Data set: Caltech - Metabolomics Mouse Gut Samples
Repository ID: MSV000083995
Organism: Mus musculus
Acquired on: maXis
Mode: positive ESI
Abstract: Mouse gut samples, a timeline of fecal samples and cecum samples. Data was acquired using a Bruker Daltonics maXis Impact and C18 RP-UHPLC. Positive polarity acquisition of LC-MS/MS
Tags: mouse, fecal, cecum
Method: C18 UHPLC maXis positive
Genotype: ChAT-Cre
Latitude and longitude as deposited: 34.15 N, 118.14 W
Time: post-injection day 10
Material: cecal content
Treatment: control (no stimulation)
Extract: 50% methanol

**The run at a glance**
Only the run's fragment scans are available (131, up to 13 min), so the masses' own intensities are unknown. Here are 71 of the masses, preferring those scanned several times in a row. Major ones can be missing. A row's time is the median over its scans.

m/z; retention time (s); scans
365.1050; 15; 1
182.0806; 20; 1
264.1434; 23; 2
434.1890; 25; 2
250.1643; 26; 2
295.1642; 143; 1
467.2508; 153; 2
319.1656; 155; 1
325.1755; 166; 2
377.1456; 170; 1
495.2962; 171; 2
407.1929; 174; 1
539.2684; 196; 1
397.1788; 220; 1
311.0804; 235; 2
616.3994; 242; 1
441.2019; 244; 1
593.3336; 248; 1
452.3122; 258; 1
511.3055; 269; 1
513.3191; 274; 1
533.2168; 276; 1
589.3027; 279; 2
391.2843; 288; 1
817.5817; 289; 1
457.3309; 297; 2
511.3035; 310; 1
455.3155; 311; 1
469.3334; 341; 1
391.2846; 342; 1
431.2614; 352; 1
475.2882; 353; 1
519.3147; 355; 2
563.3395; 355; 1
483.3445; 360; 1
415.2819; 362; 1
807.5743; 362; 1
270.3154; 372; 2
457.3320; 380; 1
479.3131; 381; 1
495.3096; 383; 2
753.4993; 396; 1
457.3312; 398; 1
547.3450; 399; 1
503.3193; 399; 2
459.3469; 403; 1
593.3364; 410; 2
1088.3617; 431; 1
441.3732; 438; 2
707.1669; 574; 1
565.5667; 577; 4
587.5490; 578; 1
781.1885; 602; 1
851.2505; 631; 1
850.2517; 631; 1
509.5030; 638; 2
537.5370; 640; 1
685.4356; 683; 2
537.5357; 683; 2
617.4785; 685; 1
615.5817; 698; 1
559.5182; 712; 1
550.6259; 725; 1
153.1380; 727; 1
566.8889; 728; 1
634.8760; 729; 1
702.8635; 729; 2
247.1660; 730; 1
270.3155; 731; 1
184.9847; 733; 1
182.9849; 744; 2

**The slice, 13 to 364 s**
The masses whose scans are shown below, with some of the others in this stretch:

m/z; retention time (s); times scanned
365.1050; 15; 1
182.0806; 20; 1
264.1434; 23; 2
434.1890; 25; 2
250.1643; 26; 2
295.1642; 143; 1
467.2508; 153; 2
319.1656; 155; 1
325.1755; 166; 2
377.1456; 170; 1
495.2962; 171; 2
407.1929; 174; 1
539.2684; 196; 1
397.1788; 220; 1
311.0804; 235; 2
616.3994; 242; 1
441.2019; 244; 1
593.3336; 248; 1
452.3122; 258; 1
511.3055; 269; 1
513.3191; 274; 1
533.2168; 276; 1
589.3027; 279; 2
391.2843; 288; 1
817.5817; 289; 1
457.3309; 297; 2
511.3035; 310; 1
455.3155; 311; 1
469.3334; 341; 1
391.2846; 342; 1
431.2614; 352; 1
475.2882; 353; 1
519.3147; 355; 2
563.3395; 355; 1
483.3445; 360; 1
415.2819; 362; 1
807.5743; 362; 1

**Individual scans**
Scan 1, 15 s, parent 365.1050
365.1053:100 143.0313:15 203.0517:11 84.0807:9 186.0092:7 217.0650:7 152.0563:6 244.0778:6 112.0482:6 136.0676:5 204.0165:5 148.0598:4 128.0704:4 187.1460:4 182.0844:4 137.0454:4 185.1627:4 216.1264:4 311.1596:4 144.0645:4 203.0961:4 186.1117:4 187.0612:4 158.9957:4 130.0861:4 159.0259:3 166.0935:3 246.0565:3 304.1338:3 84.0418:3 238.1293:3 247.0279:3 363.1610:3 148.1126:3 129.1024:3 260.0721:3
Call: Precursor loses C6H10O5 to 203.0517. Fragments with one fitting formula: 148.1126 C10H14N+, 137.0454 C5H5N4O+, 130.0861 C6H12NO2+, 129.1024 C6H13N2O+, 128.0704 C6H10NO2+, 84.0807 C5H10N+. Possible markers: 84.0807 (lysine or pipecolate immonium).

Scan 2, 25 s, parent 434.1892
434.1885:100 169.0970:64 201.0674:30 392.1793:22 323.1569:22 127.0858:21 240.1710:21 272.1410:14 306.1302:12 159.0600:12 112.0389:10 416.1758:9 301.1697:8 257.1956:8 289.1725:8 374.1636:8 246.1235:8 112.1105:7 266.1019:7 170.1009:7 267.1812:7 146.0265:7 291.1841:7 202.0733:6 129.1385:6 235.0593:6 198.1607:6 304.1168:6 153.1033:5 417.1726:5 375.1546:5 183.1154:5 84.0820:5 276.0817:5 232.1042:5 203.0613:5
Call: Ion C17H32N5O4S2+, likely [M+H]+ of C17H31N5O4S2; structure open. A better scan would help confirm this. (p = 0.81).
Peaks: 112.0389 C5H6NO2+; 127.0858 C6H11N2O+; 129.1385 C7H17N2+; 146.0265 C5H8NO2S+; 169.0970 C8H13N2O2+; 198.1607 C10H20N3O+; 201.0674 C6H11N5OS+•; 232.1042 C7H14N5O4+; 240.1710 C12H22N3O2+; 266.1019 C14H20NS2+; 267.1812 C13H23N4O2+; 291.1841 C12H27N4O2S+; 301.1697 C13H25N4O2S+; 306.1302 C12H24N3O2S2+; 323.1569 C12H27N4O2S2+; 434.1885 C17H32N5O4S2+ (precursor)

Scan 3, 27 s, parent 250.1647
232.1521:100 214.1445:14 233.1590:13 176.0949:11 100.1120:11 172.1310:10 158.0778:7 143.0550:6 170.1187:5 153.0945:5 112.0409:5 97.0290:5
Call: Ion formula C11H24NO5+; adduct and structure open. A better scan would help confirm this.

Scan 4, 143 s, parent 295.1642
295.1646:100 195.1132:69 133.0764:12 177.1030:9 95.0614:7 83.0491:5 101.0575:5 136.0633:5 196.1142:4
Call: Ion formula probably C15H23N2O4+. (p = 0.61).
Peaks: 83.0491 C5H7O+; 133.0764 C8H9N2+; 177.1030 C10H13N2O+; 195.1132 C10H15N2O2+; 295.1646 C15H23N2O4+ (precursor)

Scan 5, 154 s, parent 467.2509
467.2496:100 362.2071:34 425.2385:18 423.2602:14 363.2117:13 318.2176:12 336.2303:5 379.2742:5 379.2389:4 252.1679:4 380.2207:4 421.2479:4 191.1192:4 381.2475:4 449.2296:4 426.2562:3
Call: Ion formula probably C22H35N4O7+. (p = 0.58).
Peaks: 318.2176 C18H28N3O2+; 362.2071 C19H28N3O4+; 381.2475 C19H33N4O4+; 423.2602 C21H35N4O5+; 425.2385 C20H33N4O6+; 467.2496 C22H35N4O7+ (precursor)
Chance of each structure for C22H34N4O7 [M+H]+: CC(=O)NC(CCCCN=c1ccn(CCCCC(NC(C)=O)C(=O)O)c(C)c1O)C(=O)O 23%; other 77%

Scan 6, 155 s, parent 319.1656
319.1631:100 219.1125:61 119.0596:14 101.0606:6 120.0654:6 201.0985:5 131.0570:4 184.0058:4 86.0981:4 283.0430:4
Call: Ranked ion formulas (unconfirmed): C17H23N2O4+ 0.77. Top candidate: [M+H]+ of C17H22N2O4. Under C17H23N2O4+: assigned product ions: 219.1125 C12H15N2O2+, 119.0596 C7H7N2+, 101.0606 C5H9O2+.

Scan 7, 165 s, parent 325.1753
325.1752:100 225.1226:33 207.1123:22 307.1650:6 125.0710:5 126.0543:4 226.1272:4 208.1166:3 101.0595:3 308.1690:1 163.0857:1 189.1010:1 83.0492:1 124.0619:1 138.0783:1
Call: Ion formula probably C16H25N2O5+. This spectrum alone may not be enough to confirm it. (p = 0.58).
Peaks: 101.0595 C5H9O2+; 125.0710 C6H9N2O+; 126.0543 C6H8NO2+; 207.1123 C11H15N2O2+; 225.1226 C11H17N2O3+; 307.1650 C16H23N2O4+; 325.1752 C16H25N2O5+ (precursor)

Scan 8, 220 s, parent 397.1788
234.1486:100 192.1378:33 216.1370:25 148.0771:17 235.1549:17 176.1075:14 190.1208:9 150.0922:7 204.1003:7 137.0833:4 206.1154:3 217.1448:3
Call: Ion formula probably C19H29N2O5S+. (p = 0.81).
Peaks: 176.1075 C11H14NO+; 192.1378 C12H18NO+; 234.1486 C14H20NO2+

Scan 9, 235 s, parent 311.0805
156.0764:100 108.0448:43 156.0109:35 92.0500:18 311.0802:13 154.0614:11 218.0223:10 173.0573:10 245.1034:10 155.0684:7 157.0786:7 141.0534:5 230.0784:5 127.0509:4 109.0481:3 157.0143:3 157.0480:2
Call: Likely Sulfadimethoxine, COc1cc(NS(=O)(=O)c2ccc(N)cc2)nc(OC)n1 (C12H14N4O4S, [M+H]+). (p = 0.79).
Peaks: 92.0500 C6H6N+; 108.0448 C6H6NO+; 127.0509 C5H7N2O2+; 154.0614 C6H8N3O2+; 156.0109 C6H6NO2S+; 156.0764 C6H10N3O2+; 173.0573 C9H7N3O+•; 218.0223 C6H8N3O4S+; 245.1034 C12H13N4O2+; 311.0802 C12H15N4O4S+ (precursor)
Chance of each structure for C12H14N4O4S [M+H]+: Sulfadimethoxine, COc1cc(NS(=O)(=O)c2ccc(N)cc2)nc(OC)n1 79%; sulphamoprine, COc1cc(OC)nc(NS(=O)(=O)c2ccc(N)cc2)n1 9%; Sulfadoxine, COc1ncnc(NS(=O)(=O)c2ccc(N)cc2)c1OC 5%; other 7%

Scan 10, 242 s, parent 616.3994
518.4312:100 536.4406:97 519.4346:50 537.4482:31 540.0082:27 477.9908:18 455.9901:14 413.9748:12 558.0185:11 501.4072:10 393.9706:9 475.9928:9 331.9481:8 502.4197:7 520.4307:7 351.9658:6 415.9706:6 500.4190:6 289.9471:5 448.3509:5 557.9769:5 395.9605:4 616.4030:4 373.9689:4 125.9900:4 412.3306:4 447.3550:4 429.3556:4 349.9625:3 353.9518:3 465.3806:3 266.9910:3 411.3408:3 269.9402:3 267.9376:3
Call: Ion C31H58N3O7S+, likely [M+H]+ of C31H57N3O7S; structure open. (p = 0.80).
Peaks: 501.4072 C28H57N2O3S+; 502.4197 C27H56N3O5+; 518.4312 C31H56N3O3+; 536.4406 C31H58N3O4+; 616.4030 C31H58N3O7S+ (precursor)
Chance of each structure for C31H57N3O7S [M+H]+: CC(CCC(=O)NCCCCNCCCN)C1CCC2C3C(O)CC4CC(OS(=O)(=O)O)CCC4(C)C3CC(O)C12C (in silico) 11%; CC(CCC(=O)NCCCNCCCCN)C1CCC2C3C(O)CC4CC(OS(=O)(=O)O)CCC4(C)C3CC(O)C12C (in silico) 5%; CC(CCC(=O)NCCCCNCCCN)C1CCC2C3C(OS(=O)(=O)O)CC4CC(O)CCC4(C)C3CC(O)C12C (in silico) 5%; other 79%

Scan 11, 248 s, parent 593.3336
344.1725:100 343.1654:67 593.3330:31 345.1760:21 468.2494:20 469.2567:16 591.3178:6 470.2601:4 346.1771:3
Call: Ion C33H45N4O6+, likely [M+H]+ of C33H44N4O6; structure open. (p = 0.88). Class: Tetrapyrroles and derivatives.
Peaks: 343.1654 C19H23N2O4+; 344.1725 C19H24N2O4+•; 468.2494 C26H34N3O5+; 593.3330 C33H45N4O6+ (precursor)
Chance of each structure for C33H44N4O6 [M+H]+: CCC1=C(C)C(=O)NC1CC1=NC(=Cc2[nH]c(CC3NC(=O)C(CC)C3C)c(C)c2CCC(=O)O)C(CCC(=O)O)=C1C (in silico) 12%; CCC=C(C)C(Cc1[nH]c(C=C2N=C(CC3NC(=O)C(C)=C3CC)C(C)=C2CCC(=O)O)c(CCC(=O)O)c1C)NC=O 4%; other 84%

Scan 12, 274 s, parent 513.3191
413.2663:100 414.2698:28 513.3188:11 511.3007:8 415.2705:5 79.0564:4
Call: Ion formula probably C29H46NaO6+. Another ion of the same compound would help confirm this. (p = 0.82).
Peaks: 413.2663 C24H38NaO4+; 513.3188 C29H46NaO6+ (precursor)

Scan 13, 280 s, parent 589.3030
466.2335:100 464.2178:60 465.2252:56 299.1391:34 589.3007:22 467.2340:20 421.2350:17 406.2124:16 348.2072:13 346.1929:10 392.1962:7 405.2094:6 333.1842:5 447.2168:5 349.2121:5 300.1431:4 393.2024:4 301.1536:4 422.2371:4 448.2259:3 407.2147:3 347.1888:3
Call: Ion C33H41N4O6+, likely [M+H]+ of C33H40N4O6; structure open. (p = 0.86).
Peaks: 299.1391 C17H19N2O3+; 333.1842 C23H25O2+; 346.1929 C24H26O2+•; 348.2072 C22H26N3O+; 392.1962 C23H26N3O3+; 393.2024 C20H29N2O6+; 406.2124 C24H28N3O3+; 447.2168 C28H31O5+; 464.2178 C26H30N3O5+; 466.2335 C26H32N3O5+; 589.3007 C33H41N4O6+ (precursor)
Chance of each structure for C33H40N4O6 [M+H]+: CC=C1C(=CC2=NC(=Cc3[nH]c(CC4NC(=O)C(CC)=C4C)c(C)c3CCC(=O)O)C(CCC(=O)O)=C2C)NC(=O)C1C (in silico) 13%; other 87%

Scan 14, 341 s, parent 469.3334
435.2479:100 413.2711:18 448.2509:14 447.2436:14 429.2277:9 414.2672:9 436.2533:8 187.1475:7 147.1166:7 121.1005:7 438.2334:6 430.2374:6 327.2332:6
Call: Precursor loses C4H8 to 413.2711. Fragments with one fitting formula: 147.1166 C11H15+, 121.1005 C9H13+.

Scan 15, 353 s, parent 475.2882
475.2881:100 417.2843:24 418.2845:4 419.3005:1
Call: Ion C22H44NaO9+, likely [M+Na]+ of C22H44O9; structure open. A better scan would help confirm this. (p = 0.76).
Peaks: 417.2843 C22H41O7+; 475.2881 C22H44NaO9+ (precursor)
Chance of each structure for C22H44O9 [M+Na]+: CCCCCCCCOCCOCCOCCOCCOCCOCCOCC(=O)O 33%; other 67%

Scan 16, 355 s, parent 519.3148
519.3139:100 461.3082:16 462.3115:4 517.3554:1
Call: Ion C24H48NaO10+, likely [M+Na]+ of C24H48O10; structure open. (p = 0.89).
Peaks: 461.3082 C22H46NaO8+; 519.3139 C24H48NaO10+ (precursor)
Chance of each structure for C24H48O10 [M+Na]+: CCCCCCCCOCCOCCOCCOCCOCCOCCOCCOCC(=O)O 49%; other 51%

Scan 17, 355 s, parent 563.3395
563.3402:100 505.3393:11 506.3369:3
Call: Ion formula C26H52NaO11+; adduct and structure open. A better scan would help confirm this.

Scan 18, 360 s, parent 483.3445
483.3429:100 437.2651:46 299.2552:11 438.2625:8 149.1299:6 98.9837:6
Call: Ion formula C29H48NaO4+; adduct and structure open. Another ion of the same compound would help confirm this.

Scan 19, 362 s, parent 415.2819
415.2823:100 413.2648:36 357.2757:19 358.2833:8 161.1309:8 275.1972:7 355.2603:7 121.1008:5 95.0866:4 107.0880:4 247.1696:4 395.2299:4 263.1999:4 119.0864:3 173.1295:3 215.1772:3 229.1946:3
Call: Ion formula C24H40NaO4+; adduct and structure open. (p = 1.00). Class: Steroids and steroid derivatives.
Peaks: 119.0864 C9H11+; 121.1008 C9H13+; 229.1946 C17H25+; 247.1696 C16H23O2+; 263.1999 C17H27O2+; 275.1972 C16H28NaO2+; 355.2603 C22H36NaO2+; 357.2757 C22H38NaO2+; 415.2823 C24H40NaO4+ (precursor)

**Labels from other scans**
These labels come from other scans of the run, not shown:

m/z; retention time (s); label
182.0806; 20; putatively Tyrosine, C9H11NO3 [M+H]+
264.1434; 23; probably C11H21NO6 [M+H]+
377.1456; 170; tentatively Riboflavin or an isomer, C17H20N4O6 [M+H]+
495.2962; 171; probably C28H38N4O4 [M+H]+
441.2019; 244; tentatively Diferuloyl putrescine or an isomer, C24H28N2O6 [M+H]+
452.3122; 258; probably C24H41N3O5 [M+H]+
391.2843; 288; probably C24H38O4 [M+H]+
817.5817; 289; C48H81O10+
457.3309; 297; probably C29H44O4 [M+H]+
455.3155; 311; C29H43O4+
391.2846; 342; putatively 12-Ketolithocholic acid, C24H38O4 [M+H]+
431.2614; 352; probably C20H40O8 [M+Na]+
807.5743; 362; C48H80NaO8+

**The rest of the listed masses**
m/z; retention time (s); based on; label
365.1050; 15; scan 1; unassigned
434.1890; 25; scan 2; probably C17H31N5O4S2 [M+H]+
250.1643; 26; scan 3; probably C11H24NO5+
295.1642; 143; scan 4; tentatively C15H23N2O4+
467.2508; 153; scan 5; tentatively C22H35N4O7+
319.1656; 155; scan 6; unassigned
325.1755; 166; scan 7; tentatively C16H25N2O5+
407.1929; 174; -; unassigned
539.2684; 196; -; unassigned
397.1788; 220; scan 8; tentatively C19H29N2O5S+
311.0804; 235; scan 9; likely Sulfadimethoxine, C12H14N4O4S [M+H]+, often an added standard
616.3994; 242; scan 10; probably C31H57N3O7S [M+H]+
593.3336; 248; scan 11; probably C33H44N4O6 [M+H]+
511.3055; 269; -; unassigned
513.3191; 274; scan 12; tentatively C29H46NaO6+
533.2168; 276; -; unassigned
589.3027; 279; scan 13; probably C33H40N4O6 [M+H]+
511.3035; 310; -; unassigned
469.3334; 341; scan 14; unassigned
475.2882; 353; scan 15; probably C22H44O9 [M+Na]+
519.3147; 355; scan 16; probably C24H48O10 [M+Na]+
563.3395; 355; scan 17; probably C26H52NaO11+
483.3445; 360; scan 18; probably C29H48NaO4+
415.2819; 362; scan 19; C24H40NaO4+